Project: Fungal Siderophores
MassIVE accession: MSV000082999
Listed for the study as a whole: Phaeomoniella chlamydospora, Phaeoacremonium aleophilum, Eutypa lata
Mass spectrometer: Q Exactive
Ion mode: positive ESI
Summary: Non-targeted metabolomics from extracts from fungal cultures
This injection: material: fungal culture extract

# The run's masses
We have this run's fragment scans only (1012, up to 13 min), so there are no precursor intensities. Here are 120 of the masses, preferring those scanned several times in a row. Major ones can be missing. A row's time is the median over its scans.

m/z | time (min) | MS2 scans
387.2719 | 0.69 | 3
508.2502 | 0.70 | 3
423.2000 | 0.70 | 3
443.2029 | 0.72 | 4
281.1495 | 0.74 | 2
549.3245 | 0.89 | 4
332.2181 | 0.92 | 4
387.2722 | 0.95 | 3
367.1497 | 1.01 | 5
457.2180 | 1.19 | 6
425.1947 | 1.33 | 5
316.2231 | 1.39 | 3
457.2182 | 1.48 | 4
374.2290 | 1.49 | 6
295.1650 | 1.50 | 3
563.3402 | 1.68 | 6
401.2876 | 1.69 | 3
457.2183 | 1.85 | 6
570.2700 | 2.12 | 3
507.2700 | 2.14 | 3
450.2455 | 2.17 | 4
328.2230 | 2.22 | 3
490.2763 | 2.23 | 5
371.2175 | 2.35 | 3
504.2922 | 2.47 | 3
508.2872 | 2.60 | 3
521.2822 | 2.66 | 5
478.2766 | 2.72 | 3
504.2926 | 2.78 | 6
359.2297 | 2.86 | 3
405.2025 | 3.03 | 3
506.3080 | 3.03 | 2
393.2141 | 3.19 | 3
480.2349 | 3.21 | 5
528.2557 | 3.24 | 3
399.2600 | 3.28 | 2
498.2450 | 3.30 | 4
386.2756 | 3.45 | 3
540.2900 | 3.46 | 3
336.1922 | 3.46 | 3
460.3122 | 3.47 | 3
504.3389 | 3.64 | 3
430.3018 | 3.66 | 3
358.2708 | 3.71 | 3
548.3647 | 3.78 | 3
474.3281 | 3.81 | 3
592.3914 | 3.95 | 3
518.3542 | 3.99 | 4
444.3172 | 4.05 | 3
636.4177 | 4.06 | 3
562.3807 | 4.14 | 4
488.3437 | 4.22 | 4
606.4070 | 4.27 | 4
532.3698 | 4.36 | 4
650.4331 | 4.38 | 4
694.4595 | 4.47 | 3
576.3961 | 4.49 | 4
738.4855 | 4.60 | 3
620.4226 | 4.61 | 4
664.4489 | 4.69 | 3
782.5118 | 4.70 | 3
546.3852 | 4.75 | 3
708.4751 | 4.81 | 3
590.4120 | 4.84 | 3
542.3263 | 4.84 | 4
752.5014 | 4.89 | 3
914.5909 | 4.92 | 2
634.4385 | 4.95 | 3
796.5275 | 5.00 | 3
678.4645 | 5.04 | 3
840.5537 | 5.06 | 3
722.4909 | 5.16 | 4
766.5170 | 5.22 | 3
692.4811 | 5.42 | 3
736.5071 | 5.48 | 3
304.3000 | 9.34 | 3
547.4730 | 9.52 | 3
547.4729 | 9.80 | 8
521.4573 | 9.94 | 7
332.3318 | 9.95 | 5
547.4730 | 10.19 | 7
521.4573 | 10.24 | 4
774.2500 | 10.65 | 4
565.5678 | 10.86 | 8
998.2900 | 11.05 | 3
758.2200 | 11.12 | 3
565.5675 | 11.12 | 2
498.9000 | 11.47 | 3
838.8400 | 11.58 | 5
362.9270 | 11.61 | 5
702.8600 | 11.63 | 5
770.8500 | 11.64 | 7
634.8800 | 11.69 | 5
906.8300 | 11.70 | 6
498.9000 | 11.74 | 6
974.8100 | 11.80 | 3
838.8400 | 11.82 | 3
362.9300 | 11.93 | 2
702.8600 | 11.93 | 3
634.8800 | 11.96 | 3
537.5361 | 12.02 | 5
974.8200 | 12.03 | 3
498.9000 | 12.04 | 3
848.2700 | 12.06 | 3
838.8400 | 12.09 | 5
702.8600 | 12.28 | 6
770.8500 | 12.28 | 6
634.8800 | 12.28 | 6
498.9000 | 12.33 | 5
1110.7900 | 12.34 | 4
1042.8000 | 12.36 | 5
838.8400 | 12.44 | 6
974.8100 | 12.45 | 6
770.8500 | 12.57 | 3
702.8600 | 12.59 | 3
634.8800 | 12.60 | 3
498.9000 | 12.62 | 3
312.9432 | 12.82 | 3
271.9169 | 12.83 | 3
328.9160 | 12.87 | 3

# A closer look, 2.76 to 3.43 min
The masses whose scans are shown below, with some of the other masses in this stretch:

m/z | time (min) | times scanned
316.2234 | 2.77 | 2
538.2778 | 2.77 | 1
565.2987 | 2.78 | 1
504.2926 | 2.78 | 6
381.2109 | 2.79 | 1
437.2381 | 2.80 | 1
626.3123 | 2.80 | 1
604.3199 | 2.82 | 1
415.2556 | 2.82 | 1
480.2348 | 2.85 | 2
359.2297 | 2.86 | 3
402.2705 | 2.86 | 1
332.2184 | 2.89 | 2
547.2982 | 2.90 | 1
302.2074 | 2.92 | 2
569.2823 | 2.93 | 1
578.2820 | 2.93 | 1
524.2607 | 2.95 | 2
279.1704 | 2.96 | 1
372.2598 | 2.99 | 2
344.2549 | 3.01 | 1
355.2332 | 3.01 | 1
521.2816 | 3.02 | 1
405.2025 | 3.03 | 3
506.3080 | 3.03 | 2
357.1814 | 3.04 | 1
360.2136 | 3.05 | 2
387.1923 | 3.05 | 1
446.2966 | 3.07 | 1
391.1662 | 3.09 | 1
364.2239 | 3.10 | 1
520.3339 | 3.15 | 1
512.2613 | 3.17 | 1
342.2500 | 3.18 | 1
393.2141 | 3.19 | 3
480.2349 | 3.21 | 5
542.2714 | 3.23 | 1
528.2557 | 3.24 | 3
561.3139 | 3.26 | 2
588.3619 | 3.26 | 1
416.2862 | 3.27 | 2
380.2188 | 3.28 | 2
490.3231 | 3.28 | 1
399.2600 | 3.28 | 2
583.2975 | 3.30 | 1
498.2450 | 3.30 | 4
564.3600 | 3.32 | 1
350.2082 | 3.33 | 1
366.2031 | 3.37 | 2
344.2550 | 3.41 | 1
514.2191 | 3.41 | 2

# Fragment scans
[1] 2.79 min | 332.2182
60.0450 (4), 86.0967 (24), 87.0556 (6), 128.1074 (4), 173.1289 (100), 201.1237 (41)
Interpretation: Likely formula C15H29N3O5 ([M+H]+, ion C15H30N3O5+). Estimated probability 1.00. Class: Carboxylic acids and derivatives.
Ranked candidates for C15H29N3O5 [M+H]+:
- Ser-Ile-Ile, CCC(C)C(NC(=O)C(NC(=O)C(N)CO)C(C)CC)C(=O)O, p=16%
- Ser-Ile-Leu, CCC(C)C(NC(=O)C(N)CO)C(=O)NC(CC(C)C)C(=O)O, p=10%
- Ser-Leu-Leu, CC(C)CC(NC(=O)C(CC(C)C)NC(=O)C(N)CO)C(=O)O, p=4%
- Ser-Leu-Ile, CCC(C)C(NC(=O)C(CC(C)C)NC(=O)C(N)CO)C(=O)O, p=4%
- other, p=66%
Peak formulas, by exact mass:
- 201.1237: C9H17N2O3+
- 173.1289: C8H17N2O2+
- 128.1074: C7H14NO+
- 87.0556: C3H7N2O+
- 86.0967: C5H12N+
- 60.0450: C2H6NO+

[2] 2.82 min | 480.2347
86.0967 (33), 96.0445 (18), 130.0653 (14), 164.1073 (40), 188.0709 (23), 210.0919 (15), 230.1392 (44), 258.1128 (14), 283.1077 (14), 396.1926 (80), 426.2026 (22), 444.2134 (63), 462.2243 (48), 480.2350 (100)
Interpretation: Likely formula C23H33N3O8 ([M+H]+, ion C23H34N3O8+). Estimated probability 0.90. Class: Carboxylic acids and derivatives.
Ranked candidates for C23H33N3O8 [M+H]+:
- CC(C)CC(NCC(=O)C(O)C(O)C(O)CO)C(=O)NC(Cc1c[nH]c2ccccc12)C(=O)O (in silico), p=15%
- CCC(C)C(NCC(=O)C(O)C(O)C(O)CO)C(=O)NC(Cc1c[nH]c2ccccc12)C(=O)O (in silico), p=4%
- other, p=81%
Peak formulas, by exact mass:
- 480.2350: precursor
- 462.2243: C23H32N3O7+
- 444.2134: C23H30N3O6+
- 426.2026: C23H28N3O5+
- 396.1926: C22H26N3O4+
- 258.1128: C15H16NO3+
- 230.1392: C11H20NO4+
- 210.0919: C14H12NO+
- 188.0709: C11H10NO2+
- 164.1073: C10H14NO+
- 130.0653: C9H8N+
- 96.0445: C5H6NO+
- 86.0967: C5H12N+

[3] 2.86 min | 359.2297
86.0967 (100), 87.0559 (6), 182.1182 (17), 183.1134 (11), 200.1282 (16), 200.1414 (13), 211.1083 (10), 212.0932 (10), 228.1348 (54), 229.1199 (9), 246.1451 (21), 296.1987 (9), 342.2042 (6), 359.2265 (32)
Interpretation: Tentatively Leu-Asn-Ile, CCC(C)C(NC(=O)C(CC(N)=O)NC(=O)C(N)CC(C)C)C(=O)O or a related isomer (C16H30N4O5, [M+H]+). Estimated probability 0.52.
Ranked candidates for C16H30N4O5 [M+H]+:
- Leu-Asn-Ile, CCC(C)C(NC(=O)C(CC(N)=O)NC(=O)C(N)CC(C)C)C(=O)O, p=17%
- Ile-Asn-Ile, CCC(C)C(N)C(=O)NC(CC(N)=O)C(=O)NC(C(=O)O)C(C)CC, p=12%
- Ile-Asn-Leu, CCC(C)C(N)C(=O)NC(CC(N)=O)C(=O)NC(CC(C)C)C(=O)O, p=7%
- Leu-Asn-Leu, CC(C)CC(N)C(=O)NC(CC(N)=O)C(=O)NC(CC(C)C)C(=O)O, p=6%
- other, p=58%
Peak formulas, by exact mass:
- 359.2265: precursor
- 342.2042: C16H28N3O5+
- 246.1451: C10H20N3O4+
- 228.1348: C10H18N3O3+
- 211.1083: C10H15N2O3+
- 200.1282: C10H18NO3+
- 183.1134: C9H15N2O2+
- 182.1182: C10H16NO2+
- 87.0559: C3H7N2O+
- 86.0967: C5H12N+

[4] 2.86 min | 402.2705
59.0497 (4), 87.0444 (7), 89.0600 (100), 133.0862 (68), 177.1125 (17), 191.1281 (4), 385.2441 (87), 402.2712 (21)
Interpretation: Likely formula C17H36O9 ([M+NH4]+, ion C17H40NO9+). Estimated probability 0.94. Class: Organooxygen compounds.
Ranked candidates for C17H36O9 [M+NH4]+:
- COCCOCCOCCOCCOCCOCCOCCOCCO, p=23%
- OCCOCCOCCOCCCOCCOCCOCCOCCO (in silico), p=6%
- OCCOCCOCCCOCCOCCOCCOCCOCCO (in silico), p=3%
- other, p=68%
Peak formulas, by exact mass:
- 402.2712: precursor
- 385.2441: C17H37O9+
- 191.1281: C9H19O4+
- 177.1125: C8H17O4+
- 133.0862: C6H13O3+
- 89.0600: C4H9O2+
- 87.0444: C4H7O2+
- 59.0497: C3H7O+

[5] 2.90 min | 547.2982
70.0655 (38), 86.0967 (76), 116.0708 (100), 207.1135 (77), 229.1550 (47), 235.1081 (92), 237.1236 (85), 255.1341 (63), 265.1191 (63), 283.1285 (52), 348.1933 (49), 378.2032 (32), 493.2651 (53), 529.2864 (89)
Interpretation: Neutral losses: H2O to 529.2864, 3 H2O to 493.2651. By mass alone: 116.0708 C5H10NO2+, 86.0967 C5H12N+, 70.0655 C4H8N+. Often a marker: 86.0967 (leucine or isoleucine immonium), 70.0655 (proline immonium); isomers are possible. Candidate ion formulas, none certain: C24H43N4O10+ 0.40.

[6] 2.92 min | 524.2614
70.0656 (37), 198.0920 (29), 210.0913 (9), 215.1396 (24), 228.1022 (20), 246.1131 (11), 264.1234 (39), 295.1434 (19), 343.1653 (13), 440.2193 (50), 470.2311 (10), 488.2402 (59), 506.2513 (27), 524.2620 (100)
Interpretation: Neutral losses: H2O to 506.2513, 2 H2O to 488.2402, 3 H2O to 470.2311. Candidate ion formulas, none certain: C25H38N3O9+ 0.73. If right, neutral C25H37N3O9, [M+H]+. Under C25H38N3O9+: assigned product ions: 506.2513 C25H36N3O8+, 488.2402 C25H34N3O7+, 470.2311 C25H32N3O6+, 440.2193 C24H30N3O5+, 343.1653 C19H23N2O4+, 264.1234 C14H18NO4+, 246.1131 C14H16NO3+, 228.1022 C14H14NO2+, 215.1396 C10H19N2O3+, 210.0913 C14H12NO+, 198.0920 C13H12NO+, 70.0656 C4H8N+.

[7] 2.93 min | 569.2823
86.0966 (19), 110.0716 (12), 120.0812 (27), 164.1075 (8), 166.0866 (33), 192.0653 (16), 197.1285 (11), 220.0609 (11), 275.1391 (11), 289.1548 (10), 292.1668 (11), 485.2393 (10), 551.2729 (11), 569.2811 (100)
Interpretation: Neutral losses: H2O to 551.2729. By mass alone: 164.1075 C10H14NO+, 120.0812 C8H10N+, 110.0716 C5H8N3+, 86.0966 C5H12N+. Often a marker: 120.0812 (phenylalanine immonium), 110.0716 (histidine immonium), 86.0966 (leucine or isoleucine immonium); isomers are possible. Candidate ion formulas, none certain: C26H41N4O10+ 0.46; C29H42N2NaO8+ 0.14.

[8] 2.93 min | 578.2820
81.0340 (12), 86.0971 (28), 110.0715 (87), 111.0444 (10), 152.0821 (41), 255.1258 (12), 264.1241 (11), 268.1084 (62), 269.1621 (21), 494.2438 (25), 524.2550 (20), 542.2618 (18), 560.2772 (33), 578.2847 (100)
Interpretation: Neutral losses: 2 H2O to 542.2618. By mass alone: 152.0821 C7H10N3O+, 111.0444 C6H7O2+, 110.0715 C5H8N3+, 86.0971 C5H12N+, 81.0340 C5H5O+. Often a marker: 110.0715 (histidine immonium), 86.0971 (leucine or isoleucine immonium); isomers are possible.

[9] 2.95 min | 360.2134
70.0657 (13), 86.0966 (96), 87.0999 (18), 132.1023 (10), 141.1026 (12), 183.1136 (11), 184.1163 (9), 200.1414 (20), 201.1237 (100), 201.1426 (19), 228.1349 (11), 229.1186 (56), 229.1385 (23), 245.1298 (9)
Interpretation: Likely formula C16H29N3O6 ([M+H]+, ion C16H30N3O6+). Estimated probability 0.95.
Ranked candidates for C16H29N3O6 [M+H]+:
- Ile-Asp-Ile, CCC(C)C(N)C(=O)NC(CC(=O)O)C(=O)NC(C(=O)O)C(C)CC, p=13%
- Leu-Asp-Ile, CCC(C)C(NC(=O)C(CC(=O)O)NC(=O)C(N)CC(C)C)C(=O)O, p=8%
- Ile-Asp-Leu, CCC(C)C(N)C(=O)NC(CC(=O)O)C(=O)NC(CC(C)C)C(=O)O, p=6%
- Leu-Asp-Leu, CC(C)CC(N)C(=O)NC(CC(=O)O)C(=O)NC(CC(C)C)C(=O)O, p=6%
- other, p=67%
Peak formulas, by exact mass:
- 245.1298: C14H17N2O2+
- 229.1186: C10H17N2O4+
- 228.1349: C10H18N3O3+
- 201.1237: C9H17N2O3+
- 183.1136: C9H15N2O2+
- 141.1026: C7H13N2O+
- 132.1023: C6H14NO2+
- 86.0966: C5H12N+
- 70.0657: C4H8N+

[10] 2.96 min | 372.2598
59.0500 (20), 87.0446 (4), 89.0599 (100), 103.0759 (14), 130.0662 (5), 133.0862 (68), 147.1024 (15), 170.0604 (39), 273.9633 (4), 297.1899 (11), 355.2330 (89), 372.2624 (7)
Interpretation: Likely formula C16H34O8 ([M+NH4]+, ion C16H38NO8+). Estimated probability 0.95. Class: Organooxygen compounds.
Ranked candidates for C16H34O8 [M+NH4]+:
- COCCOCCOCCOCCOCCOCCOCCOC, p=8%
- CC(O)COC(C)COCCOCCOCCOCCOCCO (in silico), p=6%
- OCCCOCCOCCOCCOCCOCCOCCCO, p=4%
- other, p=82%
Peak formulas, by exact mass:
- 372.2624: precursor
- 355.2330: C16H35O8+
- 147.1024: C7H15O3+
- 133.0862: C6H13O3+
- 103.0759: C5H11O2+
- 89.0599: C4H9O2+
- 87.0446: C4H7O2+
- 59.0500: C3H7O+

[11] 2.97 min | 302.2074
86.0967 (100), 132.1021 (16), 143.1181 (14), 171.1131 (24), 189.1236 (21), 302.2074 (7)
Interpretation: Likely formula C14H27N3O4 ([M+H]+, ion C14H28N3O4+). Estimated probability 0.97.
Ranked candidates for C14H27N3O4 [M+H]+:
- CC(C)CC(N)C(=O)NCC(=O)NC(CC(C)C)C(=O)O, p=13%
- Leu-Gly-Ile, CCC(C)C(NC(=O)CNC(=O)C(N)CC(C)C)C(=O)O, p=8%
- Ile-Gly-Leu, CCC(C)C(N)C(=O)NCC(=O)NC(CC(C)C)C(=O)O, p=7%
- Ile-Gly-Ile, CCC(C)C(N)C(=O)NCC(=O)NC(C(=O)O)C(C)CC, p=5%
- other, p=67%
Peak formulas, by exact mass:
- 302.2074: precursor
- 189.1236: C8H17N2O3+
- 171.1131: C8H15N2O2+
- 143.1181: C7H15N2O+
- 132.1021: C6H14NO2+
- 86.0967: C5H12N+

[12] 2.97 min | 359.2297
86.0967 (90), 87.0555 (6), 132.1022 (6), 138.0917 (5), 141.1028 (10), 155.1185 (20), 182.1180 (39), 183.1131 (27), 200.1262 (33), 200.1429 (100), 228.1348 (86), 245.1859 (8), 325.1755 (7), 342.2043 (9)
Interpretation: Tentatively Asn-Leu-Ile, CCC(C)C(NC(=O)C(CC(C)C)NC(=O)C(N)CC(N)=O)C(=O)O or a related isomer (C16H30N4O5, [M+H]+). Estimated probability 0.52. Class: Polypeptides.
Peak formulas, by exact mass:
- 342.2043: C16H28N3O5+
- 245.1859: C12H25N2O3+
- 228.1348: C10H18N3O3+
- 200.1429: C14H18N+
- 183.1131: C9H15N2O2+
- 182.1180: C10H16NO2+
- 155.1185: C8H15N2O+
- 141.1028: C7H13N2O+
- 138.0917: C8H12NO+
- 132.1022: C6H14NO2+
- 87.0555: C3H7N2O+
- 86.0967: C5H12N+

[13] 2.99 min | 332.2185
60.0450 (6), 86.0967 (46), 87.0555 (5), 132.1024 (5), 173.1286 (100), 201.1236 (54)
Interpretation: Likely formula C15H29N3O5 ([M+H]+, ion C15H30N3O5+). Estimated probability 0.98. Class: Carboxylic acids and derivatives.
Ranked candidates for C15H29N3O5 [M+H]+:
- Ser-Ile-Ile, CCC(C)C(NC(=O)C(NC(=O)C(N)CO)C(C)CC)C(=O)O, p=16%
- Ser-Ile-Leu, CCC(C)C(NC(=O)C(N)CO)C(=O)NC(CC(C)C)C(=O)O, p=10%
- Ser-Leu-Leu, CC(C)CC(NC(=O)C(CC(C)C)NC(=O)C(N)CO)C(=O)O, p=4%
- Ser-Leu-Ile, CCC(C)C(NC(=O)C(CC(C)C)NC(=O)C(N)CO)C(=O)O, p=4%
- other, p=66%
Peak formulas, by exact mass:
- 201.1236: C9H17N2O3+
- 173.1286: C8H17N2O2+
- 132.1024: C6H14NO2+
- 87.0555: C3H7N2O+
- 86.0967: C5H12N+
- 60.0450: C2H6NO+

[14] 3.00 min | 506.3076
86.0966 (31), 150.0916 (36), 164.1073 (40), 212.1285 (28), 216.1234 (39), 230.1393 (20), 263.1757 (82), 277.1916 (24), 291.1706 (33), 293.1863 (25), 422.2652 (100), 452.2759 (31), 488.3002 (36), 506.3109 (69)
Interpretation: Tentative composition C23H44N3O9+. Estimated probability 0.81.
Peak formulas, by exact mass:
- 506.3109: precursor
- 452.2759: C23H38N3O6+
- 422.2652: C22H36N3O5+
- 277.1916: C16H25N2O2+
- 263.1757: C15H23N2O2+
- 230.1393: C11H20NO4+
- 216.1234: C10H18NO4+
- 212.1285: C11H18NO3+
- 164.1073: C10H14NO+
- 150.0916: C9H12NO+
- 86.0966: C5H12N+

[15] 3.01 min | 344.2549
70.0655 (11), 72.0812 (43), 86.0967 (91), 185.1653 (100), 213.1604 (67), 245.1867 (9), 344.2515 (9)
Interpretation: Likely formula C17H33N3O4 ([M+H]+, ion C17H34N3O4+). Estimated probability 0.98. Class: Polypeptides.
Ranked candidates for C17H33N3O4 [M+H]+:
- Val-Ile-Ile, CCC(C)C(NC(=O)C(NC(=O)C(N)C(C)C)C(C)CC)C(=O)O, p=6%
- Val-Ile-Leu, CCC(C)C(NC(=O)C(N)C(C)C)C(=O)NC(CC(C)C)C(=O)O, p=4%
- Val-Leu-Ile, CCC(C)C(NC(=O)C(CC(C)C)NC(=O)C(N)C(C)C)C(=O)O, p=3%
- other, p=87%
Peak formulas, by exact mass:
- 344.2515: precursor
- 245.1867: C12H25N2O3+
- 213.1604: C11H21N2O2+
- 185.1653: C10H21N2O+
- 86.0967: C5H12N+
- 72.0812: C4H10N+
- 70.0655: C4H8N+

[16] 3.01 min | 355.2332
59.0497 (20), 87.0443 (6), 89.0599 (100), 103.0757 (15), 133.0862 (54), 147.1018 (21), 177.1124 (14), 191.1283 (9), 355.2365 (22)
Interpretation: Elutes with scan 10, and together they fit one molecule, C16H34O8, as [M+NH4]+ there and [M+H]+ here. That would make the ion C16H35O8+.
Ranked candidates for C16H34O8 [M+H]+:
- COCCOCCOCCOCCOCCOCCOCCOC, p=23%
- COCCOCCOCCOCCOCCOCCOCCCO, p=5%
- other, p=72%
Peak formulas, by exact mass:
- 355.2365: precursor
- 191.1283: C9H19O4+
- 177.1124: C8H17O4+
- 147.1018: C7H15O3+
- 133.0862: C6H13O3+
- 103.0757: C5H11O2+
- 89.0599: C4H9O2+
- 87.0443: C4H7O2+
- 59.0497: C3H7O+

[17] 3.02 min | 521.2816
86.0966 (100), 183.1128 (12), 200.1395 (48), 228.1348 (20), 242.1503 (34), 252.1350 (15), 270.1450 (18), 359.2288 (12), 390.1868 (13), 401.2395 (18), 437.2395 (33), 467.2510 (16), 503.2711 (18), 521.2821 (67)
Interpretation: Neutral losses: H2O to 503.2711, 3 H2O to 467.2510, C6H10O5 to 359.2288. By mass alone: 86.0966 C5H12N+. Often a marker: 86.0966 (leucine or isoleucine immonium); isomers are possible. Candidate ion formulas, none certain: C22H41N4O10+ 0.33.

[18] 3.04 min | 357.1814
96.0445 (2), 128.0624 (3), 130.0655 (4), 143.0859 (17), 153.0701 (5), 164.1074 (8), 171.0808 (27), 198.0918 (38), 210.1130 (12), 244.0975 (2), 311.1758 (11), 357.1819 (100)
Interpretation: Ion formula C20H25N2O4+; adduct and structure open. Estimated probability 0.99. Class: Carboxylic acids and derivatives.
Peak formulas, by exact mass:
- 357.1819: precursor
- 311.1758: C19H23N2O2+
- 244.0975: C14H14NO3+
- 210.1130: C11H16NO3+
- 198.0918: C13H12NO+
- 171.0808: C12H11O+
- 164.1074: C10H14NO+
- 153.0701: C12H9+
- 143.0859: C11H11+
- 130.0655: C9H8N+
- 96.0445: C5H6NO+

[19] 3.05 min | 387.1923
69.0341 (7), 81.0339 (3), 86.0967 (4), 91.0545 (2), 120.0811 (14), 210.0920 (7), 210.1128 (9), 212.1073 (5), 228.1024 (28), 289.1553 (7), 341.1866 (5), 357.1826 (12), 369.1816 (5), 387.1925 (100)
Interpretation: Ion formula C21H27N2O5+; adduct and structure open. Estimated probability 0.99.
Peak formulas, by exact mass:
- 387.1925: precursor
- 369.1816: C21H25N2O4+
- 357.1826: C20H25N2O4+
- 341.1866: C20H25N2O3+
- 289.1553: C16H21N2O3+
- 228.1024: C14H14NO2+
- 212.1073: C14H14NO+
- 210.1128: C11H16NO3+
- 210.0920: C14H12NO+
- 120.0811: C8H10N+
- 91.0545: C7H7+
- 86.0967: C5H12N+
- 81.0339: C5H5O+
- 69.0341: C4H5O+

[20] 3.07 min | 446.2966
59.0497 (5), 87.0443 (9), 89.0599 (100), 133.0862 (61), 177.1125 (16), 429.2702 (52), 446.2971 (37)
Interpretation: Likely formula C19H40O10 ([M+NH4]+, ion C19H44NO10+). Estimated probability 0.99. Class: Organooxygen compounds.
Ranked candidates for C19H40O10 [M+NH4]+:
- CC(O)COCCOCCOCCOCCOCCOCCOCCOCCO, p=27%
- CC(CO)OCCOCCOCCOCCOCCOCCOCCOCCO (in silico), p=9%
- nonaethylene glycol monomethyl ether, COCCOCCOCCOCCOCCOCCOCCOCCOCCO, p=7%
- OCCCOCCOCCOCCOCCOCCOCCOCCOCCO (in silico), p=4%
- other, p=53%
Peak formulas, by exact mass:
- 446.2971: precursor
- 429.2702: C19H41O10+
- 177.1125: C8H17O4+
- 133.0862: C6H13O3+
- 89.0599: C4H9O2+
- 87.0443: C4H7O2+
- 59.0497: C3H7O+

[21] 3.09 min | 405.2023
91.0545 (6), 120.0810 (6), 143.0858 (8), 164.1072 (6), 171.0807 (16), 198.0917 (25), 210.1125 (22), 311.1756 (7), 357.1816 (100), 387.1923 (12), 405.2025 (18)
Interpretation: Ion formula C21H29N2O6+; adduct and structure open. Estimated probability 0.94. Class: Carboxylic acids and derivatives.
Peak formulas, by exact mass:
- 405.2025: precursor
- 387.1923: C21H27N2O5+
- 357.1816: C20H25N2O4+
- 311.1756: C19H23N2O2+
- 210.1125: C11H16NO3+
- 198.0917: C13H12NO+
- 171.0807: C12H11O+
- 164.1072: C10H14NO+
- 143.0858: C11H11+
- 120.0810: C8H10N+
- 91.0545: C7H7+

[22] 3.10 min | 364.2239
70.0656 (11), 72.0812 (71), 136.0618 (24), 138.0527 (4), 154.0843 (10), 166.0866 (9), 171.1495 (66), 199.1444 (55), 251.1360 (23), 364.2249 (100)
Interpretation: [M+H]+ of C19H29N3O4; probably Val-Val-Phe, CC(C)C(N)C(=O)NC(C(=O)NC(Cc1ccccc1)C(=O)O)C(C)C or a near isomer. Estimated probability 0.73. Class: Polypeptides.
Peak formulas, by exact mass:
- 364.2249: precursor
- 199.1444: C10H19N2O2+
- 171.1495: C9H19N2O+
- 166.0866: C9H12NO2+
- 72.0812: C4H10N+
- 70.0656: C4H8N+

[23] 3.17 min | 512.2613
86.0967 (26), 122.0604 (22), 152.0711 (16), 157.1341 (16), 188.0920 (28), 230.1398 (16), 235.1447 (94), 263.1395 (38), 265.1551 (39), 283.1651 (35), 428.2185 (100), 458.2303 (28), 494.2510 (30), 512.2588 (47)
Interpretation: Neutral losses: H2O to 494.2510, 3 H2O to 458.2303. Candidate ion formulas, none certain: C24H38N3O9+ 0.76. If right, neutral C24H37N3O9, [M+H]+. Under C24H38N3O9+: assigned ions: 494.2510 C24H36N3O8+, 458.2303 C24H32N3O6+, 428.2185 C23H30N3O5+, 283.1651 C14H23N2O4+, 265.1551 C14H21N2O3+, 263.1395 C14H19N2O3+, 235.1447 C13H19N2O2+, 230.1398 C11H20NO4+, 188.0920 C8H14NO4+, 157.1341 C8H17N2O+, 152.0711 C8H10NO2+, 122.0604 C7H8NO+, 86.0967 C5H12N+.

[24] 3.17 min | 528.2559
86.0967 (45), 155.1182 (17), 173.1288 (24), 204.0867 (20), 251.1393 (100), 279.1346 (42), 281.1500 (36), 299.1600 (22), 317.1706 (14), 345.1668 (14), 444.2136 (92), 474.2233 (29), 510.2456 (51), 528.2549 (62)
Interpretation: Likely formula C24H37N3O10 ([M+H]+, ion C24H38N3O10+). Estimated probability 0.98.
Peak formulas, by exact mass:
- 528.2549: precursor
- 510.2456: C24H36N3O9+
- 474.2233: C24H32N3O7+
- 444.2136: C23H30N3O6+
- 345.1668: C15H25N2O7+
- 317.1706: C14H25N2O6+
- 299.1600: C14H23N2O5+
- 281.1500: C14H21N2O4+
- 279.1346: C14H19N2O4+
- 251.1393: C13H19N2O3+
- 204.0867: C8H14NO5+
- 173.1288: C8H17N2O2+
- 155.1182: C8H15N2O+
- 86.0967: C5H12N+

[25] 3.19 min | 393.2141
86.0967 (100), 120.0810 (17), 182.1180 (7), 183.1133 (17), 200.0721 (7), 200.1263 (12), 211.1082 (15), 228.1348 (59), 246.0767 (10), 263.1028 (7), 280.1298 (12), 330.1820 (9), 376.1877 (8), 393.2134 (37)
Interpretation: Tentatively Leu-Asn-Phe, CC(C)CC(N)C(=O)NC(CC(N)=O)C(=O)NC(Cc1ccccc1)C(=O)O or a related isomer (C19H28N4O5, [M+H]+). Estimated probability 0.52. Class: Polypeptides.
Ranked candidates for C19H28N4O5 [M+H]+:
- Leu-Asn-Phe, CC(C)CC(N)C(=O)NC(CC(N)=O)C(=O)NC(Cc1ccccc1)C(=O)O, p=30%
- Ile-Asn-Phe, CCC(C)C(N)C(=O)NC(CC(N)=O)C(=O)NC(Cc1ccccc1)C(=O)O, p=10%
- other, p=60%
Peak formulas, by exact mass:
- 393.2134: precursor
- 376.1877: C19H26N3O5+
- 330.1820: C18H24N3O3+
- 280.1298: C13H18N3O4+
- 263.1028: C13H15N2O4+
- 246.0767: C13H12NO4+
- 228.1348: C10H18N3O3+
- 211.1082: C10H15N2O3+
- 183.1133: C9H15N2O2+
- 182.1180: C10H16NO2+
- 120.0810: C8H10N+
- 86.0967: C5H12N+

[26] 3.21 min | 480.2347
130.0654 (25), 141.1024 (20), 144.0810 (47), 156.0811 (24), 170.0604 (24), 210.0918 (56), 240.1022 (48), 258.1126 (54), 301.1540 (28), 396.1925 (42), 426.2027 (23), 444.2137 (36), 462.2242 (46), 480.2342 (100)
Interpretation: Likely formula C23H33N3O8 ([M+H]+, ion C23H34N3O8+). Estimated probability 0.93. Class: Carboxylic acids and derivatives.
Peak formulas, by exact mass:
- 480.2342: precursor
- 462.2242: C23H32N3O7+
- 444.2137: C23H30N3O6+
- 426.2027: C23H28N3O5+
- 396.1925: C22H26N3O4+
- 301.1540: C17H21N2O3+
- 258.1126: C15H16NO3+
- 240.1022: C15H14NO2+
- 210.0918: C14H12NO+
- 170.0604: C11H8NO+
- 156.0811: C11H10N+
- 144.0810: C10H10N+
- 141.1024: C7H13N2O+
- 130.0654: C9H8N+

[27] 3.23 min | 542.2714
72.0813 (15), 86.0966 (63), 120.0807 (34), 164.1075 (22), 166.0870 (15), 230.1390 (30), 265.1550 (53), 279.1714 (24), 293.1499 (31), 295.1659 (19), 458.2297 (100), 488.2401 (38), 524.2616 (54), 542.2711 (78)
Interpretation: Likely formula C25H39N3O10 ([M+H]+, ion C25H40N3O10+). Estimated probability 0.88.
Peak formulas, by exact mass:
- 542.2711: precursor
- 524.2616: C25H38N3O9+
- 488.2401: C25H34N3O7+
- 458.2297: C24H32N3O6+
- 295.1659: C15H23N2O4+
- 293.1499: C15H21N2O4+
- 279.1714: C15H23N2O3+
- 265.1550: C14H21N2O3+
- 230.1390: C11H20NO4+
- 166.0870: C9H12NO2+
- 164.1075: C10H14NO+
- 120.0807: C8H10N+
- 86.0966: C5H12N+
- 72.0813: C4H10N+

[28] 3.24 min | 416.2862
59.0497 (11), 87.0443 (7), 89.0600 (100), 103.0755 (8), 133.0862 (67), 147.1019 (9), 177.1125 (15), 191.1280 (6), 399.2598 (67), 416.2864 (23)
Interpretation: Likely formula C18H38O9 ([M+NH4]+, ion C18H42NO9+). Estimated probability 0.98. Class: Organooxygen compounds.
Ranked candidates for C18H38O9 [M+NH4]+:
- CC(O)COC(C)COCCOCCOCCOCCOCCOCCO (in silico), p=13%
- COCCOCCOCCOCCOCCOCCOCCOCCCO, p=5%
- COCCOCCOCCOCCOCCOCCOCCOCCOC, p=5%
- CC(CO)OCC(C)OCCOCCOCCOCCOCCOCCO (in silico), p=3%
- other, p=74%
Peak formulas, by exact mass:
- 416.2864: precursor
- 399.2598: C18H39O9+
- 191.1280: C9H19O4+
- 177.1125: C8H17O4+
- 147.1019: C7H15O3+
- 133.0862: C6H13O3+
- 103.0755: C5H11O2+
- 89.0600: C4H9O2+
- 87.0443: C4H7O2+
- 59.0497: C3H7O+

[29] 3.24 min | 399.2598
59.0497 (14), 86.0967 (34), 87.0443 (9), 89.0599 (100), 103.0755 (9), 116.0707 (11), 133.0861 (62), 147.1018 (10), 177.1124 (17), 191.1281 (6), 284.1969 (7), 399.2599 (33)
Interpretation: Elutes with scan 28, and together they fit one molecule, C18H38O9, as [M+NH4]+ there and [M+H]+ here. From this scan alone: By mass alone: 147.1018 C7H15O3+, 133.0861 C6H13O3+, 116.0707 C5H10NO2+, 103.0755 C5H11O2+, 89.0599 C4H9O2+, 87.0443 C4H7O2+, 86.0967 C5H12N+, 59.0497 C3H7O+. Often a marker: 133.0861 (polyethylene glycol unit), 89.0599 (polyethylene glycol unit), 86.0967 (leucine or isoleucine immonium); isomers are possible.

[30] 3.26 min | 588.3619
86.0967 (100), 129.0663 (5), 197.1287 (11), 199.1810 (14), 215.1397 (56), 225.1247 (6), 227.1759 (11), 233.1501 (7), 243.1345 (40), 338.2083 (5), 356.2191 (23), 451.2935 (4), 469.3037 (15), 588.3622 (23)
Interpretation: Likely formula C27H49N5O9 ([M+H]+, ion C27H50N5O9+). Estimated probability 0.97. Class: Carboxylic acids and derivatives.
Peak formulas, by exact mass:
- 588.3622: precursor
- 469.3037: C23H41N4O6+
- 356.2191: C17H30N3O5+
- 338.2083: C17H28N3O4+
- 243.1345: C11H19N2O4+
- 233.1501: C10H21N2O4+
- 227.1759: C12H23N2O2+
- 225.1247: C11H17N2O3+
- 215.1397: C10H19N2O3+
- 199.1810: C11H23N2O+
- 197.1287: C10H17N2O2+
- 129.0663: C5H9N2O2+
- 86.0967: C5H12N+

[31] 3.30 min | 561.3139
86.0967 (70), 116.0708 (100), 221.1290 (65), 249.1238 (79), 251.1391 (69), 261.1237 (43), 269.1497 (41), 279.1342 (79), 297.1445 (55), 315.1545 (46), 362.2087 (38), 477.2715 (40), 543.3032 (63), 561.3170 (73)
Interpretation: Likely formula C25H44N4O10 ([M+H]+, ion C25H45N4O10+). Estimated probability 0.81.
Peak formulas, by exact mass:
- 561.3170: precursor
- 543.3032: C25H43N4O9+
- 362.2087: C21H30O5+•
- 315.1545: C14H23N2O6+
- 297.1445: C14H21N2O5+
- 279.1342: C14H19N2O4+
- 269.1497: C13H21N2O4+
- 261.1237: C14H17N2O3+
- 251.1391: C13H19N2O3+
- 249.1238: C13H17N2O3+
- 221.1290: C12H17N2O2+
- 116.0708: C5H10NO2+
- 86.0967: C5H12N+

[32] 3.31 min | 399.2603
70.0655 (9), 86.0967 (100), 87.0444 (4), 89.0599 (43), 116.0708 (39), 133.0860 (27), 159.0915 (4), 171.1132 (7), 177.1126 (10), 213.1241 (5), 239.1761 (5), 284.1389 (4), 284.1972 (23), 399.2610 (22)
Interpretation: Elutes with scan 28, and the two masses fit one molecule, C18H38O9, as [M+NH4]+ there and [M+H]+ here. From this scan alone: By mass alone: 171.1132 C8H15N2O2+, 133.0860 C6H13O3+, 116.0708 C5H10NO2+, 89.0599 C4H9O2+, 86.0967 C5H12N+, 70.0655 C4H8N+. Often a marker: 133.0860 (polyethylene glycol unit), 89.0599 (polyethylene glycol unit), 86.0967 (leucine or isoleucine immonium); isomers are possible. Candidate ion formulas, none certain: C19H35N4O5+ 0.35.

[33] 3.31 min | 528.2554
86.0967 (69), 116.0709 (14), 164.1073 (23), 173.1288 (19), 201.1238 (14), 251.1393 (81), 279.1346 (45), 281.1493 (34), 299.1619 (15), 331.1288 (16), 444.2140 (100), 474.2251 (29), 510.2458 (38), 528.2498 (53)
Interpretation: Neutral losses: H2O to 510.2458, 3 H2O to 474.2251. Candidate ion formulas, none certain: C24H38N3O10+ 0.78. If right, neutral C24H37N3O10, [M+H]+. Under C24H38N3O10+: fragments: 510.2458 C24H36N3O9+, 474.2251 C24H32N3O7+, 444.2140 C23H30N3O6+, 299.1619 C14H23N2O5+, 281.1493 C14H21N2O4+, 279.1346 C14H19N2O4+, 251.1393 C13H19N2O3+, 201.1238 C9H17N2O3+, 173.1288 C8H17N2O2+, 164.1073 C10H14NO+, 116.0709 C5H10NO2+, 86.0967 C5H12N+.

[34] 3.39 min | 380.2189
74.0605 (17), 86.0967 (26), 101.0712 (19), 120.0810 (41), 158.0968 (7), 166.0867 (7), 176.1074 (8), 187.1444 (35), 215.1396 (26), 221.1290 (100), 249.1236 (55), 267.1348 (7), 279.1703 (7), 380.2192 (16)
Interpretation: Likely formula C19H29N3O5 ([M+H]+, ion C19H30N3O5+). Estimated probability 1.00. Class: Polypeptides.
Ranked candidates for C19H29N3O5 [M+H]+:
- Thr-Phe-Ile, CCC(C)C(NC(=O)C(Cc1ccccc1)NC(=O)C(N)C(C)O)C(=O)O, p=16%
- Thr-Phe-Leu, CC(C)CC(NC(=O)C(Cc1ccccc1)NC(=O)C(N)C(C)O)C(=O)O, p=5%
- other, p=79%
Peak formulas, by exact mass:
- 380.2192: precursor
- 279.1703: C15H23N2O3+
- 267.1348: C13H19N2O4+
- 249.1236: C13H17N2O3+
- 221.1290: C12H17N2O2+
- 215.1396: C10H19N2O3+
- 187.1444: C9H19N2O2+
- 176.1074: C11H14NO+
- 166.0867: C9H12NO2+
- 158.0968: C11H12N+
- 120.0810: C8H10N+
- 101.0712: C4H9N2O+
- 86.0967: C5H12N+
- 74.0605: C3H8NO+

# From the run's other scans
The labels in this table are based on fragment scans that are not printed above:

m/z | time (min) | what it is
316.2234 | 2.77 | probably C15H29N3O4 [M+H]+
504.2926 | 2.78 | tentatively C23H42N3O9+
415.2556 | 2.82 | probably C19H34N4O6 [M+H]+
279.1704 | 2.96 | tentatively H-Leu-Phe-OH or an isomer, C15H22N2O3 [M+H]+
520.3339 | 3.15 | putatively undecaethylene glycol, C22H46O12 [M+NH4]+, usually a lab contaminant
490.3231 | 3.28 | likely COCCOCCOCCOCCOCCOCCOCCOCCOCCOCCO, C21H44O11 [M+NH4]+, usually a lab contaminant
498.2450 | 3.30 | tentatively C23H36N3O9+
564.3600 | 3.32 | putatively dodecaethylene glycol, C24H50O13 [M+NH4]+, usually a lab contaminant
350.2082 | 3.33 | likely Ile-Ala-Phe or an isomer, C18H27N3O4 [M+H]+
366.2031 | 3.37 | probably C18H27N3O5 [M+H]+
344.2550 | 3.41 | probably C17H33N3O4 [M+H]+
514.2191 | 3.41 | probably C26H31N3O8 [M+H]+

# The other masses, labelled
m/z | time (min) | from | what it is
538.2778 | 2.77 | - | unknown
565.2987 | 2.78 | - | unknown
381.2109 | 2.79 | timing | probably [M+Na]+ of the molecule that gives 359.2297 (tentatively Leu-Asn-Ile or an isomer)
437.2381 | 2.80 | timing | probably [M+Na]+ of the molecule that gives 415.2556 (C19H34N4O6)
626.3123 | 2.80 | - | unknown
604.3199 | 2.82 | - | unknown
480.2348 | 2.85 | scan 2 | probably C23H33N3O8 [M+H]+
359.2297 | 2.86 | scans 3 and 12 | tentatively Leu-Asn-Ile or an isomer, C16H30N4O5 [M+H]+
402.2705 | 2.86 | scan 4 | probably C17H36O9 [M+NH4]+, in a PEG-type series, so probably a contaminant
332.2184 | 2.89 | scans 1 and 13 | probably C15H29N3O5 [M+H]+
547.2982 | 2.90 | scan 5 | unknown
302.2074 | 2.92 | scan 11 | probably C14H27N3O4 [M+H]+
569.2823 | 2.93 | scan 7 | unknown
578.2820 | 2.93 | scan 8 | unknown
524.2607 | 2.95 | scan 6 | unknown
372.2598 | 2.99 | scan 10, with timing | probably [M+NH4]+ of the molecule that gives 355.2332 (C16H34O8)
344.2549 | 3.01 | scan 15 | probably C17H33N3O4 [M+H]+
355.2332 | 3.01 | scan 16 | probably C16H34O8 [M+H]+
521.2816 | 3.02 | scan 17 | unknown
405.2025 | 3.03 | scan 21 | C21H29N2O6+
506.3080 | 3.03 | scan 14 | tentatively C23H44N3O9+
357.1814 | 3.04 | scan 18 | C20H25N2O4+
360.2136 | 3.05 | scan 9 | probably C16H29N3O6 [M+H]+
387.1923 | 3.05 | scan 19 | C21H27N2O5+
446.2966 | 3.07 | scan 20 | probably C19H40O10 [M+NH4]+, in a PEG-type series, so probably a contaminant
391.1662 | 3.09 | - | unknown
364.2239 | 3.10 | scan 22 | likely Val-Val-Phe or an isomer, C19H29N3O4 [M+H]+
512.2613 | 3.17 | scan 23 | unknown
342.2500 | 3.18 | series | likely an ethoxylated polymer, one of a series 44.026 Da apart in neutral mass
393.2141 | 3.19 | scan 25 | tentatively Leu-Asn-Phe or an isomer, C19H28N4O5 [M+H]+
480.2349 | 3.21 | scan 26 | probably C23H33N3O8 [M+H]+
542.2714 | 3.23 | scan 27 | probably C25H39N3O10 [M+H]+
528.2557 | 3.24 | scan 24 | probably C24H37N3O10 [M+H]+
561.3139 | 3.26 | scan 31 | probably C25H44N4O10 [M+H]+
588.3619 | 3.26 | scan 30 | probably C27H49N5O9 [M+H]+
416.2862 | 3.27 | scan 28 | probably C18H38O9 [M+NH4]+, in a PEG-type series, so probably a contaminant
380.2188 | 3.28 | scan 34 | probably C19H29N3O5 [M+H]+
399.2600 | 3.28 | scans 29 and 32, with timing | probably [M+H]+ of the molecule that gives 416.2862 (C18H38O9), in a PEG-type series, so probably a contaminant
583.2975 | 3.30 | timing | probably [M+Na]+ of the molecule that gives 561.3139 (C25H44N4O10)

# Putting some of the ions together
- At 2.82 min, 2 masses probably come from one molecule, C19H34N4O6: 415.2556 [M+H]+ and 437.2381 [M+Na]+.
- At 2.86 min, 2 masses probably come from one molecule, tentatively Leu-Asn-Ile or an isomer (C16H30N4O5): 359.2297 [M+H]+ and 381.2109 [M+Na]+.
- At 3.01 min, 2 masses probably come from one molecule, C16H34O8: 355.2332 [M+H]+ and 372.2598 [M+NH4]+.
- At 3.26 min, 2 masses probably come from one molecule, C25H44N4O10: 561.3139 [M+H]+ and 583.2975 [M+Na]+.
- At 3.27 min, 2 masses probably come from one molecule, C18H38O9, in a PEG-type series, so probably a contaminant: 416.2862 [M+NH4]+ and 399.2600 [M+H]+.